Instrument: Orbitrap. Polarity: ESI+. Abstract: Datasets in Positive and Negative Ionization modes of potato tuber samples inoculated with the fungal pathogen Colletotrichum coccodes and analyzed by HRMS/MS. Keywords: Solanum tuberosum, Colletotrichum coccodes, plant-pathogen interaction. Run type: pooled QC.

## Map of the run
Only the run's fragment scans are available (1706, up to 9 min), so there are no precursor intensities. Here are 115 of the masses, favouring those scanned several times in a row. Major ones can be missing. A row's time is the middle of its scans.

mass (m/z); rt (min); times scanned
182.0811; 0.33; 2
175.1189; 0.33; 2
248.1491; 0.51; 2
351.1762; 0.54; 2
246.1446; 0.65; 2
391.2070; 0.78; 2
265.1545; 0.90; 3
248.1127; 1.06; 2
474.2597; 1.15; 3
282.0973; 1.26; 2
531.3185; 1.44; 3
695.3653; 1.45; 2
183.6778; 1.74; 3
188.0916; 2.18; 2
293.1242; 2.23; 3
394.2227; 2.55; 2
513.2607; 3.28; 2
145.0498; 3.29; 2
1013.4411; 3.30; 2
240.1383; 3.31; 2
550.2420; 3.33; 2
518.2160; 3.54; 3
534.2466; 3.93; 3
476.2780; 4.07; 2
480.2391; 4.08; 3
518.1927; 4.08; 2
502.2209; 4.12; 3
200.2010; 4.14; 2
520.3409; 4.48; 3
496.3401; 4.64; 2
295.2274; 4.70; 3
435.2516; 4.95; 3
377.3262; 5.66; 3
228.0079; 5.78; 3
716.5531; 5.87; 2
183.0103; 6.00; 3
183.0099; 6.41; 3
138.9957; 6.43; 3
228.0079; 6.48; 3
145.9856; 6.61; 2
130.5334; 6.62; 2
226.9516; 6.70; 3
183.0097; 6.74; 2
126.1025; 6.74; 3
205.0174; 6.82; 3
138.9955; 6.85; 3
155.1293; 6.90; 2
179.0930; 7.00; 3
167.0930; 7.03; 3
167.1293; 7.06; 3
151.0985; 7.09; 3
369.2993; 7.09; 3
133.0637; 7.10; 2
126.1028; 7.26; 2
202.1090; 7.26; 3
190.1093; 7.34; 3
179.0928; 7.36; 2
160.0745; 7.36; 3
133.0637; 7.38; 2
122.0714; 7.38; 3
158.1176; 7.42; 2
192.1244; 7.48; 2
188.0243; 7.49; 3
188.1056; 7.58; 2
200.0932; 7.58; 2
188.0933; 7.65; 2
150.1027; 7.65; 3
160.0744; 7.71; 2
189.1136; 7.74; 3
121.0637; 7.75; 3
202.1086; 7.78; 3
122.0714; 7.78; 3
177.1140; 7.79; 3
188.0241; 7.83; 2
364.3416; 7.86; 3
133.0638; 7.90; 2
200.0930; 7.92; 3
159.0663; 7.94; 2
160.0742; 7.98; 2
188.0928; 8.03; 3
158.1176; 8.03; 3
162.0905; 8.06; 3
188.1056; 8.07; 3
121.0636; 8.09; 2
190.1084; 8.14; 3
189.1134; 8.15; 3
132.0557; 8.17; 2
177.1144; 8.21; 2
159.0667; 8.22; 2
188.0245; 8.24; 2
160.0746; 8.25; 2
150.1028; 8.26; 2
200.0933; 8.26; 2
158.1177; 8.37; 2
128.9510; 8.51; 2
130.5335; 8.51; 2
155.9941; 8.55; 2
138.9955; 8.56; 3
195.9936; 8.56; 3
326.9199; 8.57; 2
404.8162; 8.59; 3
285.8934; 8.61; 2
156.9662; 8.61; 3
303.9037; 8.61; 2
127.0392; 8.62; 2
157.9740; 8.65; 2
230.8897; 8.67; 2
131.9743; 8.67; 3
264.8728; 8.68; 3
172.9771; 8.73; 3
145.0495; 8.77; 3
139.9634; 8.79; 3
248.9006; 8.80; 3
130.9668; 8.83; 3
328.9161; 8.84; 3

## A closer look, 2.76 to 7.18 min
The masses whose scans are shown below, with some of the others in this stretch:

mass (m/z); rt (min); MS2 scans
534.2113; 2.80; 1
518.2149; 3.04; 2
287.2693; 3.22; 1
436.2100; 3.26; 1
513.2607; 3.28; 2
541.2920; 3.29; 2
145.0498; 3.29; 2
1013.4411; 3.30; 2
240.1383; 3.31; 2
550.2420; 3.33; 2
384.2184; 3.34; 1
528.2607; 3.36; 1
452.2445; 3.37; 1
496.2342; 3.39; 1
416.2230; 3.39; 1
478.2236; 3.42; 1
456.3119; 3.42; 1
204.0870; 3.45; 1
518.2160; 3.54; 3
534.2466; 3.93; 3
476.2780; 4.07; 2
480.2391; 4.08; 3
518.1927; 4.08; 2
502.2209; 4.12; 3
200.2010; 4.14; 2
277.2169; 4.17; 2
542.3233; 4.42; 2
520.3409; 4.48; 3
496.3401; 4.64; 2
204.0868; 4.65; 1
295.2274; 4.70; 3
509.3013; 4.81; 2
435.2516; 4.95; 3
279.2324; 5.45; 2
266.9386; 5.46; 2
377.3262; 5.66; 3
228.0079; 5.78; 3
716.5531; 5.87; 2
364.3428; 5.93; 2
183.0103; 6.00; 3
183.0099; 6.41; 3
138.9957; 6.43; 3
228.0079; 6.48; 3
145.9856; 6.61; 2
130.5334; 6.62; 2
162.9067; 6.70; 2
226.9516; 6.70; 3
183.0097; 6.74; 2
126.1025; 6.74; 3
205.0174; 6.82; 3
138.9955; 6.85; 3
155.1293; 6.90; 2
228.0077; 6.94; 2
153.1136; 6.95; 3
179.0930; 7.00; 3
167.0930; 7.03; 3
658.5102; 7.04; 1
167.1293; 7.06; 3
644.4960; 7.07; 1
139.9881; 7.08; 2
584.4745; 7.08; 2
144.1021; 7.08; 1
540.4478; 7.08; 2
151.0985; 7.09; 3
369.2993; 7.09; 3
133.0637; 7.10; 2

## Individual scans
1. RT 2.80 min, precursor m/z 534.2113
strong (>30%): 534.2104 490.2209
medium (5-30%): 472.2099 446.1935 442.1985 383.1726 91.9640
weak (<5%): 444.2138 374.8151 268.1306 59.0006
Ion C28H33NNaO8+, likely [M+Na]+ of C28H33NO8; structure open.
Peak formulas, by exact mass:
  m/z 534.2104 C28H33NNaO8+ precursor
  m/z 490.2209 C27H33NNaO6+ (loss of CO2)
  m/z 472.2099 C27H31NNaO5+ (loss of CH2O3)
  m/z 446.1935 C25H29NNaO5+ (loss of C3H4O3)
  m/z 444.2138 C26H31NNaO4+ (loss of C2H2O4)
  m/z 442.1985 C26H29NNaO4+ (loss of C2H4O4)
  m/z 268.1306 C15H19NNaO2+
Ranked candidates for C28H33NO8 [M+Na]+:
  Scoparasin C, CC1CC=CC2C3OC3(C)C(C)C3C(Cc4ccc(O)cc4)NC(=O)C23OC(=O)OC=CC(C)(O)C1=O, p=0.19
  other, p=0.81

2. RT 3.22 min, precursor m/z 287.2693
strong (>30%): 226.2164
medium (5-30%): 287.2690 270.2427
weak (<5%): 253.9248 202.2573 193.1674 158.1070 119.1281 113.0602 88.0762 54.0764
Ion C16H35N2O2+, likely [M+H]+ of C16H34N2O2; structure open.
Peak formulas, by exact mass:
  m/z 287.2690 C16H35N2O2+ precursor
  m/z 270.2427 C16H32NO2+ (loss of NH3)
  m/z 226.2164 C14H28NO+ (loss of C2H7NO)

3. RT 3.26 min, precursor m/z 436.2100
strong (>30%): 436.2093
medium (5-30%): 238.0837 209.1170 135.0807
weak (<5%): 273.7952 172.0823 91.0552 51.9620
The ion is C24H31NNaO5+. This ion alone may not settle the call.
Peak formulas, by exact mass:
  m/z 436.2093 C24H31NNaO5+ precursor
  m/z 238.0837 C13H13NNaO2+
  m/z 209.1170 C12H17O3+
  m/z 135.0807 C9H11O+
  m/z 91.0552 C7H7+

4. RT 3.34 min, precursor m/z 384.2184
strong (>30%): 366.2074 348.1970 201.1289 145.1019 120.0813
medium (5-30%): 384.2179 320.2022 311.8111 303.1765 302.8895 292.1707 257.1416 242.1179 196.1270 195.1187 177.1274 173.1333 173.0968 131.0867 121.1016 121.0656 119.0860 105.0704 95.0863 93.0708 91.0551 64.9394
The ion is C23H30NO4+.
Peak formulas, by exact mass:
  m/z 384.2179 C23H30NO4+ precursor
  m/z 366.2074 C23H28NO3+ (loss of H2O)
  m/z 348.1970 C23H26NO2+ (loss of 2 H2O)
  m/z 320.2022 C22H26NO+ (loss of CH2O2 + H2O)
  m/z 303.1765 C22H23O+
  m/z 292.1707 C20H22NO+ (loss of C3H8O3)
  m/z 257.1416 C16H19NO2+•
  m/z 242.1179 C15H16NO2+
  m/z 201.1289 C14H17O+
  m/z 177.1274 C12H17O+
  m/z 173.1333 C13H17+
  m/z 173.0968 C12H13O+
  m/z 145.1019 C11H13+
  m/z 131.0867 C10H11+
  m/z 121.1016 C9H13+
  m/z 121.0656 C8H9O+
  m/z 120.0813 C8H10N+
  m/z 119.0860 C9H11+
  m/z 105.0704 C8H9+
  m/z 95.0863 C7H11+
  m/z 93.0708 C7H9+
  m/z 91.0551 C7H7+

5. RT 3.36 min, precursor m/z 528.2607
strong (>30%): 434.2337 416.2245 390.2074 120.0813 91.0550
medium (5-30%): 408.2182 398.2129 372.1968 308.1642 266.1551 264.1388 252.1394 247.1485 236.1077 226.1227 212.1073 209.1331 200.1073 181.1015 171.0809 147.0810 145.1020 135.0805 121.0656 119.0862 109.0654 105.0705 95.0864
Ion C29H38NO8+, likely [M+H]+ of C29H37NO8; structure open. Likely class: Isoindoles and derivatives.
Peak formulas, by exact mass:
  m/z 434.2337 C27H32NO4+ (loss of C2H6O4)
  m/z 416.2245 C27H30NO3+
  m/z 408.2182 C25H30NO4+
  m/z 398.2129 C27H28NO2+
  m/z 390.2074 C25H28NO3+
  m/z 308.1642 C20H22NO2+
  m/z 266.1551 C18H20NO+
  m/z 264.1388 C18H18NO+
  m/z 252.1394 C17H18NO+
  m/z 247.1485 C19H19+
  m/z 236.1077 C16H14NO+
  m/z 226.1227 C15H16NO+
  m/z 212.1073 C14H14NO+
  m/z 209.1331 C16H17+
  m/z 200.1073 C13H14NO+
  m/z 181.1015 C14H13+
  m/z 171.0809 C12H11O+
  m/z 147.0810 C10H11O+
  m/z 145.1020 C11H13+
  m/z 135.0805 C9H11O+
  m/z 121.0656 C8H9O+
  m/z 120.0813 C8H10N+
  m/z 119.0862 C9H11+
  m/z 109.0654 C7H9O+
  m/z 105.0705 C8H9+
  m/z 95.0864 C7H11+
  m/z 91.0550 C7H7+
Ranked candidates for C29H37NO8 [M+H]+:
  COC(=O)OC12C(=O)NC(Cc3ccccc3)C1C(C)C1(C)OC1C2C=CCC(C)C(=O)C(C)(O)CC=O, p=0.15
  Cytochalasin Z19, C=C1C(C)C2C(Cc3ccccc3)NC(=O)C2(OC(=O)OC)C(C=CCC(C)C(=O)C(C)(O)CC=O)C1O, p=0.06
  other, p=0.79

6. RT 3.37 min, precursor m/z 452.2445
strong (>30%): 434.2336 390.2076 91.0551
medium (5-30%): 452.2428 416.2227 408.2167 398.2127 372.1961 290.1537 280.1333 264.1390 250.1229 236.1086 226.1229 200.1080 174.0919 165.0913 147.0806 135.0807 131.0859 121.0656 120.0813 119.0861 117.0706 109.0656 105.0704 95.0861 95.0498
The ion is C27H34NO5+. Possibly formed in the source.
Peak formulas, by exact mass:
  m/z 452.2428 C27H34NO5+ precursor
  m/z 434.2336 C27H32NO4+ (loss of H2O)
  m/z 416.2227 C27H30NO3+ (loss of 2 H2O)
  m/z 408.2167 C25H30NO4+ (loss of C2H4O)
  m/z 398.2127 C27H28NO2+ (loss of 3 H2O)
  m/z 390.2076 C25H28NO3+ (loss of C2H6O2)
  m/z 372.1961 C25H26NO2+
  m/z 290.1537 C20H20NO+
  m/z 280.1333 C18H18NO2+
  m/z 264.1390 C18H18NO+
  m/z 250.1229 C17H16NO+
  m/z 236.1086 C16H14NO+
  m/z 226.1229 C15H16NO+
  m/z 200.1080 C13H14NO+
  m/z 174.0919 C11H12NO+
  m/z 165.0913 C10H13O2+
  m/z 147.0806 C10H11O+
  m/z 135.0807 C9H11O+
  m/z 131.0859 C10H11+
  m/z 121.0656 C8H9O+
  m/z 120.0813 C8H10N+
  m/z 119.0861 C9H11+
  m/z 117.0706 C9H9+
  m/z 109.0656 C7H9O+
  m/z 105.0704 C8H9+
  m/z 95.0861 C7H11+
  m/z 95.0498 C6H7O+
  m/z 91.0551 C7H7+

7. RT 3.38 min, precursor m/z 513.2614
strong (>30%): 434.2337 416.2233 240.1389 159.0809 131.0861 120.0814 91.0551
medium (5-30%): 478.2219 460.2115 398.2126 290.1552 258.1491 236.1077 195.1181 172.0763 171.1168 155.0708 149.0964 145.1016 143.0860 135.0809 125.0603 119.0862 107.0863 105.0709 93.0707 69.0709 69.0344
Level 2: Cytochalasine | C28H33NO7 | [M+NH4]+ | CC1CC=CC2C3OC3(C)C(C)C3C(Cc4ccccc4)N=C(O)C23OC(=O)OC=CC(C)(O)C1=O.
Peak formulas, by exact mass:
  m/z 478.2219 C28H32NO6+ (loss of H2O + NH3)
  m/z 460.2115 C28H30NO5+ (loss of 2 H2O + NH3)
  m/z 434.2337 C27H32NO4+ (loss of CH5NO3)
  m/z 416.2233 C27H30NO3+
  m/z 398.2126 C27H28NO2+
  m/z 290.1552 C20H20NO+
  m/z 258.1491 C16H20NO2+
  m/z 240.1389 C16H18NO+
  m/z 195.1181 C15H15+
  m/z 172.0763 C11H10NO+
  m/z 171.1168 C13H15+
  m/z 159.0809 C11H11O+
  m/z 155.0708 C8H11O3+
  m/z 145.1016 C11H13+
  m/z 143.0860 C11H11+
  m/z 131.0861 C10H11+
  m/z 125.0603 C7H9O2+
  m/z 120.0814 C8H10N+
  m/z 119.0862 C9H11+
  m/z 107.0863 C8H11+
  m/z 105.0709 C8H9+
  m/z 93.0707 C7H9+ (piece *Cc1ccccc1)
  m/z 91.0551 C7H7+ benzyl/tropylium
  m/z 69.0709 C5H9+
  m/z 69.0344 C4H5O+

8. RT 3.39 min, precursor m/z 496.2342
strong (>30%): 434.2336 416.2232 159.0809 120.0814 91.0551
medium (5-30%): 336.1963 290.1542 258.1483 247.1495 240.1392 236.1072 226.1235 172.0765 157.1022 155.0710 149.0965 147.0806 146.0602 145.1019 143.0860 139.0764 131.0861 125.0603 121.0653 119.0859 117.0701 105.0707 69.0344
[M+H]+ of C28H33NO7. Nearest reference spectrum Cytochalasine, CC1CC=CC2C3OC3(C)C(C)C3C(Cc4ccccc4)N=C(O)C23OC(=O)OC=CC(C)(O)C1=O; the fit is partial, so an isomer is as likely.
Peak formulas, by exact mass:
  m/z 434.2336 C27H32NO4+ (loss of CH2O3)
  m/z 416.2232 C27H30NO3+ (loss of CH4O4)
  m/z 336.1963 C22H26NO2+
  m/z 290.1542 C20H20NO+
  m/z 258.1483 C16H20NO2+
  m/z 247.1495 C19H19+
  m/z 240.1392 C16H18NO+
  m/z 236.1072 C16H14NO+
  m/z 226.1235 C15H16NO+
  m/z 172.0765 C11H10NO+
  m/z 159.0809 C11H11O+
  m/z 157.1022 C12H13+
  m/z 149.0965 C10H13O+
  m/z 147.0806 C10H11O+
  m/z 146.0602 C9H8NO+
  m/z 145.1019 C11H13+
  m/z 143.0860 C11H11+
  m/z 131.0861 C10H11+
  m/z 125.0603 C7H9O2+
  m/z 120.0814 C8H10N+
  m/z 119.0859 C9H11+
  m/z 117.0701 C9H9+
  m/z 105.0707 C8H9+
  m/z 91.0551 C7H7+

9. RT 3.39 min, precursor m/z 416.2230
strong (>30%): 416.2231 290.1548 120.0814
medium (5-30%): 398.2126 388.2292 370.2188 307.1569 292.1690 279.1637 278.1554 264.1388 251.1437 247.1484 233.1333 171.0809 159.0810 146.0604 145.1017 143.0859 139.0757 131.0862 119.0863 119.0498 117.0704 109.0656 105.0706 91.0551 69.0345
The ion is C27H30NO3+.
Peak formulas, by exact mass:
  m/z 416.2231 C27H30NO3+ precursor
  m/z 398.2126 C27H28NO2+ (loss of H2O)
  m/z 388.2292 C26H30NO2+ (loss of CO)
  m/z 370.2188 C26H28NO+ (loss of CH2O2)
  m/z 307.1569 C20H21NO2+•
  m/z 292.1690 C20H22NO+
  m/z 290.1548 C20H20NO+
  m/z 279.1637 C19H21NO+•
  m/z 278.1554 C19H20NO+
  m/z 264.1388 C18H18NO+
  m/z 251.1437 C18H19O+
  m/z 247.1484 C19H19+
  m/z 233.1333 C18H17+
  m/z 171.0809 C12H11O+
  m/z 159.0810 C11H11O+
  m/z 146.0604 C9H8NO+
  m/z 145.1017 C11H13+
  m/z 143.0859 C11H11+
  m/z 139.0757 C8H11O2+
  m/z 131.0862 C10H11+
  m/z 120.0814 C8H10N+
  m/z 119.0863 C9H11+
  m/z 119.0498 C8H7O+
  m/z 117.0704 C9H9+
  m/z 109.0656 C7H9O+
  m/z 105.0706 C8H9+
  m/z 91.0551 C7H7+
  m/z 69.0345 C4H5O+

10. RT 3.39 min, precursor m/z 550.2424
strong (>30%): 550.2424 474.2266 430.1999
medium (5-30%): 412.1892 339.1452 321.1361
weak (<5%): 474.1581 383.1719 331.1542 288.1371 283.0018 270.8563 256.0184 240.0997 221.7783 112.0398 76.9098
Elutes with scan 5, and together they fit one molecule, C29H37NO8, as [M+H]+ there and [M+Na]+ here. So this ion is probably C29H37NNaO8+.
Peak formulas, by exact mass:
  m/z 550.2424 C29H37NNaO8+ precursor
  m/z 383.1719 C19H27O8+
  m/z 339.1452 C17H23O7+
Ranked candidates for C29H37NO8 [M+Na]+:
  COC(=O)OC12C(=O)NC(Cc3ccccc3)C1C(C)C1(C)OC1C2C=CCC(C)C(=O)C(C)(O)CC=O, p=0.41
  Cytochalasin Z19, C=C1C(C)C2C(Cc3ccccc3)NC(=O)C2(OC(=O)OC)C(C=CCC(C)C(=O)C(C)(O)CC=O)C1O, p=0.09
  other, p=0.50

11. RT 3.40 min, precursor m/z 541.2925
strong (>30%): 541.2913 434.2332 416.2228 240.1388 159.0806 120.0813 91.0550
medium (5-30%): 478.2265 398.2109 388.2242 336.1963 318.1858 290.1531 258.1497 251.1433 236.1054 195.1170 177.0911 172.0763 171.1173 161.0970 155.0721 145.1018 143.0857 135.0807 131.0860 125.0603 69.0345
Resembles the [M+NH4]+ spectrum of Cytochalasine (CC1CC=CC2C3OC3(C)C(C)C3C(Cc4ccccc4)N=C(O)C23OC(=O)OC=CC(C)(O)C1=O, m/z 513.2595); the precursor differs by +C2H4. 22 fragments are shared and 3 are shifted. So [M+NH4]+ of C30H37NO7. The formula is firmer than the structure.
Peak formulas, by exact mass:
  m/z 541.2913 C30H41N2O7+ precursor
  m/z 434.2332 C27H32NO4+
  m/z 416.2228 C27H30NO3+
  m/z 398.2109 C27H28NO2+
  m/z 388.2242 C23H32O5+•
  m/z 336.1963 C22H26NO2+
  m/z 318.1858 C22H24NO+
  m/z 290.1531 C20H20NO+
  m/z 258.1497 C16H20NO2+
  m/z 251.1433 C18H19O+
  m/z 240.1388 C16H18NO+
  m/z 195.1170 C15H15+
  m/z 172.0763 C11H10NO+
  m/z 171.1173 C13H15+
  m/z 159.0806 C11H11O+
  m/z 145.1018 C11H13+
  m/z 143.0857 C11H11+
  m/z 131.0860 C10H11+
  m/z 125.0603 C7H9O2+
  m/z 120.0813 C8H10N+
  m/z 91.0550 C7H7+
  m/z 69.0345 C4H5O+

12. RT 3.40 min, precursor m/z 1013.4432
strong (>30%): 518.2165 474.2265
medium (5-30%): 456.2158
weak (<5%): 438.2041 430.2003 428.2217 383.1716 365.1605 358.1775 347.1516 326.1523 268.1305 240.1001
Elutes with scan 7, and the two masses fit one molecule, C28H33NO7, as [M+NH4]+ there and [2M+Na]+ here. That would make the ion C56H66N2NaO14+.

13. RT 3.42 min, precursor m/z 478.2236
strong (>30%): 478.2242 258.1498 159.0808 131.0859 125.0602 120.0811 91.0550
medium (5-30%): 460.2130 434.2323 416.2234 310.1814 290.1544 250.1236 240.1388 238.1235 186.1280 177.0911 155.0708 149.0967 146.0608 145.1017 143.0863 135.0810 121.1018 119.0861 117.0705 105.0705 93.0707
Comes out with scan 8, and together they fit one molecule, C28H33NO7, as [M+H]+ there and [M+H-H2O]+ here. So this ion is probably C28H32NO6+.
Peak formulas, by exact mass:
  m/z 478.2242 C28H32NO6+ precursor
  m/z 460.2130 C28H30NO5+ (loss of H2O)
  m/z 434.2323 C27H32NO4+ (loss of CO2)
  m/z 416.2234 C27H30NO3+ (loss of CH2O3)
  m/z 310.1814 C20H24NO2+
  m/z 290.1544 C20H20NO+
  m/z 258.1498 C16H20NO2+
  m/z 250.1236 C17H16NO+
  m/z 240.1388 C16H18NO+
  m/z 238.1235 C16H16NO+
  m/z 186.1280 C13H16N+
  m/z 177.0911 C11H13O2+
  m/z 159.0808 C11H11O+
  m/z 155.0708 C8H11O3+
  m/z 149.0967 C10H13O+
  m/z 146.0608 C9H8NO+
  m/z 145.1017 C11H13+
  m/z 143.0863 C11H11+
  m/z 135.0810 C9H11O+
  m/z 131.0859 C10H11+
  m/z 125.0602 C7H9O2+
  m/z 121.1018 C9H13+
  m/z 120.0811 C8H10N+
  m/z 119.0861 C9H11+
  m/z 117.0705 C9H9+
  m/z 105.0705 C8H9+
  m/z 93.0707 C7H9+
  m/z 91.0550 C7H7+

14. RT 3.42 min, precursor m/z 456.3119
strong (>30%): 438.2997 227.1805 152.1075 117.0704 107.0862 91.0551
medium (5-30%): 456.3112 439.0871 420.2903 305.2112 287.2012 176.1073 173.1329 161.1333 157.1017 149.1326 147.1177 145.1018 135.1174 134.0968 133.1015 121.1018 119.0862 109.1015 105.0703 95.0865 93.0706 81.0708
The ion is C28H42NO4+.
Peak formulas, by exact mass:
  m/z 456.3112 C28H42NO4+ precursor
  m/z 438.2997 C28H40NO3+ (loss of H2O)
  m/z 420.2903 C28H38NO2+ (loss of 2 H2O)
  m/z 305.2112 C19H29O3+
  m/z 287.2012 C19H27O2+
  m/z 227.1805 C17H23+
  m/z 176.1073 C11H14NO+
  m/z 173.1329 C13H17+
  m/z 161.1333 C12H17+
  m/z 157.1017 C12H13+
  m/z 152.1075 C9H14NO+
  m/z 149.1326 C11H17+
  m/z 147.1177 C11H15+
  m/z 145.1018 C11H13+
  m/z 135.1174 C10H15+
  m/z 134.0968 C9H12N+
  m/z 133.1015 C10H13+
  m/z 121.1018 C9H13+
  m/z 119.0862 C9H11+
  m/z 117.0704 C9H9+
  m/z 109.1015 C8H13+
  m/z 107.0862 C8H11+
  m/z 105.0703 C8H9+
  m/z 95.0865 C7H11+
  m/z 93.0706 C7H9+
  m/z 91.0551 C7H7+
  m/z 81.0708 C6H9+

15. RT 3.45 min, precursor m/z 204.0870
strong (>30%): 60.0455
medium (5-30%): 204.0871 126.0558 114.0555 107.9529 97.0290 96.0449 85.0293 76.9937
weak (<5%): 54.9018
The ion is C8H14NO5+. A better scan would help confirm this.

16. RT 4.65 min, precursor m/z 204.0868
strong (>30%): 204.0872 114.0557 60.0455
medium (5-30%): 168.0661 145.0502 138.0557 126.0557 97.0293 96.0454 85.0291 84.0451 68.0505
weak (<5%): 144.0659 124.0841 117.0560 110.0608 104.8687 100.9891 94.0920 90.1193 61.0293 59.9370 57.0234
The ion is C8H14NO5+. Likely class: Organooxygen compounds.
Peak formulas, by exact mass:
  m/z 204.0872 C8H14NO5+ precursor
  m/z 168.0661 C8H10NO3+ (loss of 2 H2O)
  m/z 145.0502 C6H9O4+ (loss of C2H5NO)
  m/z 144.0659 C6H10NO3+ (loss of C2H4O2)
  m/z 138.0557 C7H8NO2+
  m/z 126.0557 C6H8NO2+ (loss of C2H6O3)
  m/z 114.0557 C5H8NO2+ (loss of C3H6O3)
  m/z 97.0293 C5H5O2+
  m/z 96.0454 C5H6NO+
  m/z 85.0291 C4H5O2+
  m/z 84.0451 C4H6NO+
  m/z 68.0505 C4H6N+

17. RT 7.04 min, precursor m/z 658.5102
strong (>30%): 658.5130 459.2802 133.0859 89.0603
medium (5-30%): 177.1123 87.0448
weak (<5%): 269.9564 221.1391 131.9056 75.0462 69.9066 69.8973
Ion C33H72NO11+, likely [M+NH4]+ of C33H68O11; structure open. Likely class: Organooxygen compounds.
Peak formulas, by exact mass:
  m/z 658.5130 C33H72NO11+ precursor
  m/z 459.2802 C20H43O11+
  m/z 177.1123 C8H17O4+
  m/z 133.0859 C6H13O3+
  m/z 89.0603 C4H9O2+
  m/z 87.0448 C4H7O2+
Ranked candidates for C33H68O11 [M+NH4]+:
  C13-Alcohol-10-ethoxylate, CCCCCCCCCCCCCOCCOCCOCCOCCOCCOCCOCCOCCOCCOCCO, p=0.23
  CCCCCCCCCCCC(C)OCCOCCOCCOCCOCCOCCOCCOCCOCCOCCO, p=0.20
  CC(C)CCCCCCCCCCOCCOCCOCCOCCOCCOCCOCCOCCOCCOCCO, p=0.05
  other, p=0.52

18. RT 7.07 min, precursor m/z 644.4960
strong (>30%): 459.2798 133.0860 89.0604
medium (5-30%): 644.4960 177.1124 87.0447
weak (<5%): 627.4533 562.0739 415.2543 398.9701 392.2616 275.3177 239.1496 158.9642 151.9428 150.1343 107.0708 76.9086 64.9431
Ion C32H70NO11+, likely [M+NH4]+ of C32H66O11; structure open. Likely class: Organooxygen compounds.
Peak formulas, by exact mass:
  m/z 644.4960 C32H70NO11+ precursor
  m/z 459.2798 C20H43O11+
  m/z 177.1124 C8H17O4+
  m/z 133.0860 C6H13O3+
  m/z 89.0604 C4H9O2+
  m/z 87.0447 C4H7O2+
Ranked candidates for C32H66O11 [M+NH4]+:
  CCCCCCCCCCCCOCCOCCOCCOCCOCCOCCOCCOCCOCCOCCO, p=0.37
  CC(C)CC(C)CC(CC(C)C)OCCOCCOCCOCCOCCOCCOCCOCCOCCOCCO, p=0.06
  CCCCCCCCCCC(C)OCCOCCOCCOCCOCCOCCOCCOCCOCCOCCO (in silico), p=0.04
  other, p=0.53

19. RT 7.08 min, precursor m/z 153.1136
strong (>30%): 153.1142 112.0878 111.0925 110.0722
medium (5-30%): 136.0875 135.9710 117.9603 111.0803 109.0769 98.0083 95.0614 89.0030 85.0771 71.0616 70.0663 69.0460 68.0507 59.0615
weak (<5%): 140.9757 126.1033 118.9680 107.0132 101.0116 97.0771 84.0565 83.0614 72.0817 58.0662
The ion is C7H13N4+. A better scan would help confirm this.
Peak formulas, by exact mass:
  m/z 153.1142 C7H13N4+ precursor
  m/z 136.0875 C7H10N3+ (loss of NH3)
  m/z 126.1033 C6H12N3+ (loss of HCN)
  m/z 112.0878 C5H10N3+ (loss of C2H3N)
  m/z 111.0925 C6H11N2+ (loss of CH2N2)
  m/z 110.0722 C5H8N3+ (loss of C2H5N)
  m/z 109.0769 C6H9N2+ (loss of CH4N2)
  m/z 95.0614 C5H7N2+ (loss of C2H6N2)
  m/z 85.0771 C4H9N2+ (loss of C3H4N2)

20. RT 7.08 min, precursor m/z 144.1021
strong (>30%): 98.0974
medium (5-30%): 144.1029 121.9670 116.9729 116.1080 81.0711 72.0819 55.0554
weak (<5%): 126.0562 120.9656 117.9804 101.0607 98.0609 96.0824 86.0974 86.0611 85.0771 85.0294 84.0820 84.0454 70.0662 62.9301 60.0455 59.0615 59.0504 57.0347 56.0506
Ion formula probably C7H14NO2+. This spectrum alone may not be enough to confirm it.
Peak formulas, by exact mass:
  m/z 144.1029 C7H14NO2+ precursor
  m/z 116.1080 C6H14NO+ (loss of CO)
  m/z 98.0974 C6H12N+ (loss of CH2O2)

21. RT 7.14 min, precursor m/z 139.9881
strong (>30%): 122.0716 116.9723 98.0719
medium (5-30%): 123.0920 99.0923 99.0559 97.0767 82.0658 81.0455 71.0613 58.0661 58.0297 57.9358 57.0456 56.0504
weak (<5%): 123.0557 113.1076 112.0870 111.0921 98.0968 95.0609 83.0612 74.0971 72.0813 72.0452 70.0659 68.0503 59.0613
No formula scored well. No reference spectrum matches.

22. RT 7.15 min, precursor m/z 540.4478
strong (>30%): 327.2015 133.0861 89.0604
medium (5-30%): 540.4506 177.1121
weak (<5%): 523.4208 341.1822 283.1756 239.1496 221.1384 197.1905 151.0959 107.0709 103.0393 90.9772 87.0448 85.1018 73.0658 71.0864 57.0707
Tentatively CCCCCCCCCCCCCCOCCOCCOCCOCCOCCOCCOCCO or a related isomer (C28H58O8, [M+NH4]+). Likely class: Organooxygen compounds.
Peak formulas, by exact mass:
  m/z 540.4506 C28H62NO8+ precursor
  m/z 327.2015 C14H31O8+
  m/z 87.0448 C4H7O2+

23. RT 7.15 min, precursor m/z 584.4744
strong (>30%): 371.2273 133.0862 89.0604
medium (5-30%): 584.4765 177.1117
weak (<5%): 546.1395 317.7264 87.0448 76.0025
Tentatively CCCCCCCCCCCCCCOCCOCCOCCOCCOCCOCCOCCOCCO or a related isomer (C30H62O9, [M+NH4]+). Likely class: Organooxygen compounds.
Peak formulas, by exact mass:
  m/z 584.4765 C30H66NO9+ precursor
  m/z 371.2273 C16H35O9+
  m/z 177.1117 C8H17O4+
  m/z 133.0862 C6H13O3+
  m/z 89.0604 C4H9O2+

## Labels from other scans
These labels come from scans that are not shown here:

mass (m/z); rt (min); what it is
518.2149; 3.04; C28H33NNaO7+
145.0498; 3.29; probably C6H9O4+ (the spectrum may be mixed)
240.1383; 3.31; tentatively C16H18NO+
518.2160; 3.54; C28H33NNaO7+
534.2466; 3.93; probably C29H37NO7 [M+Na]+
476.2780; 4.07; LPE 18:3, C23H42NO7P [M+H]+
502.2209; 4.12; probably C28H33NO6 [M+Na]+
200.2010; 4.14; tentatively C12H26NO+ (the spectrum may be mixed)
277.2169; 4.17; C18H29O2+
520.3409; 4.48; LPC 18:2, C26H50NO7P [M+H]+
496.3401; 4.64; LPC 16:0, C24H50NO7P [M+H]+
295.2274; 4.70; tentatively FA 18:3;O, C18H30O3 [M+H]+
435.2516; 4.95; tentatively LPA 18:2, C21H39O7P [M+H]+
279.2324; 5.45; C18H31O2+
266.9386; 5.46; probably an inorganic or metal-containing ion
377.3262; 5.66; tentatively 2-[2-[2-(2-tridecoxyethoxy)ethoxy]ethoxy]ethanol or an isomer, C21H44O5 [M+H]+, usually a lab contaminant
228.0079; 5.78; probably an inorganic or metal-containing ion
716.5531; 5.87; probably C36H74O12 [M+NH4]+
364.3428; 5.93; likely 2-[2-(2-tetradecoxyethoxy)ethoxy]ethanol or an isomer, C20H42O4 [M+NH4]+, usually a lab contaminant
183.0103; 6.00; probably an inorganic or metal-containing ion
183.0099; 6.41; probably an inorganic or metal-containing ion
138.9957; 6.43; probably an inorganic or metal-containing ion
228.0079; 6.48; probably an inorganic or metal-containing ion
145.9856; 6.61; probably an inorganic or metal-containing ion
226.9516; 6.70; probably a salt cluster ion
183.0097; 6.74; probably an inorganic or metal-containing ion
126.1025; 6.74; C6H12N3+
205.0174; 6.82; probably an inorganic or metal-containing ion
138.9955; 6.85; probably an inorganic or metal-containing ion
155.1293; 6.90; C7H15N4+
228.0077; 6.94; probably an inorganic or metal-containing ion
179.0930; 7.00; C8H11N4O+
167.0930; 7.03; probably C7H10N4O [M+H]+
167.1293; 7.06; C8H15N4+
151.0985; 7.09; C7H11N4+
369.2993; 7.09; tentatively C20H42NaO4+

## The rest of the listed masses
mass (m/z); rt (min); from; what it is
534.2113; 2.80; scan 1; probably C28H33NO8 [M+Na]+
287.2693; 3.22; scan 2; probably C16H34N2O2 [M+H]+
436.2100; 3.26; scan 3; probably C24H31NNaO5+
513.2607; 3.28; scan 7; putatively Cytochalasine, C28H33NO7 [M+NH4]+
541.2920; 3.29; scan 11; probably C30H37NO7 [M+NH4]+
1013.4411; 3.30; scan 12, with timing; probably [2M+Na]+ of the molecule that gives 513.2607 (putatively Cytochalasine)
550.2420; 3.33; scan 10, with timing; probably [M+Na]+ of the molecule that gives 528.2607 (C29H37NO8)
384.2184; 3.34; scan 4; C23H30NO4+
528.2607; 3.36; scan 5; probably C29H37NO8 [M+H]+
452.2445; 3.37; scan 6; C27H34NO5+
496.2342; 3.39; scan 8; tentatively Cytochalasine or an isomer, C28H33NO7 [M+H]+
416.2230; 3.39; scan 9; C27H30NO3+
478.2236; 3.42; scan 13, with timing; probably [M+H-H2O]+ of the molecule that gives 496.2342 (tentatively Cytochalasine or an isomer)
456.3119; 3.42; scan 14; C28H42NO4+
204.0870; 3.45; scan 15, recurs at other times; probably C8H14NO5+ (perhaps background, or a peak's tail)
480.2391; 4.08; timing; probably [M+H]+ of the molecule that gives 502.2209 (C28H33NO6)
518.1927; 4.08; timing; probably [M+K]+ of the molecule that gives 502.2209 (C28H33NO6)
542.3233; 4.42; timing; probably [M+Na]+ of the molecule that gives 520.3409 (LPC 18:2)
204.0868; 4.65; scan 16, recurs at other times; C8H14NO5+ (perhaps background, or a peak's tail)
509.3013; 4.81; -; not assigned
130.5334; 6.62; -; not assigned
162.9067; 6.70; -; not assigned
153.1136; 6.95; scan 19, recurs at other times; probably C7H13N4+ (perhaps background, or a peak's tail)
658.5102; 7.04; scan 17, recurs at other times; probably C33H68O11 [M+NH4]+ (perhaps background, or a peak's tail)
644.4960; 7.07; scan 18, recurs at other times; probably C32H66O11 [M+NH4]+ (perhaps background, or a peak's tail)
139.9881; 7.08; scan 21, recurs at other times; not assigned (perhaps background, or a peak's tail)
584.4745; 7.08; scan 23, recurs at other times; tentatively CCCCCCCCCCCCCCOCCOCCOCCOCCOCCOCCOCCOCCO or an isomer, C30H62O9 [M+NH4]+, usually a lab contaminant (perhaps background, or a peak's tail)
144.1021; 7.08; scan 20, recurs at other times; tentatively C7H14NO2+ (perhaps background, or a peak's tail)
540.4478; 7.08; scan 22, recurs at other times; tentatively CCCCCCCCCCCCCCOCCOCCOCCOCCOCCOCCOCCO or an isomer, C28H58O8 [M+NH4]+, usually a lab contaminant (perhaps background, or a peak's tail)
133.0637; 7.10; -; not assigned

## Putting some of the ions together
- At 3.28 min, 2 masses probably come from one molecule, putatively Cytochalasine (C28H33NO7): 513.2607 [M+NH4]+ and 1013.4411 [2M+Na]+.
- At 3.36 min, 2 masses probably come from one molecule, C29H37NO8: 528.2607 [M+H]+ and 550.2420 [M+Na]+.
- At 3.39 min, 2 masses probably come from one molecule, tentatively Cytochalasine or an isomer (C28H33NO7): 496.2342 [M+H]+ and 478.2236 [M+H-H2O]+.
- At 4.12 min, 3 masses probably come from one molecule, C28H33NO6: 502.2209 [M+Na]+, 480.2391 [M+H]+ and 518.1927 [M+K]+.
- At 4.48 min, 2 masses probably come from one molecule, LPC 18:2 (C26H50NO7P): 520.3409 [M+H]+ and 542.3233 [M+Na]+.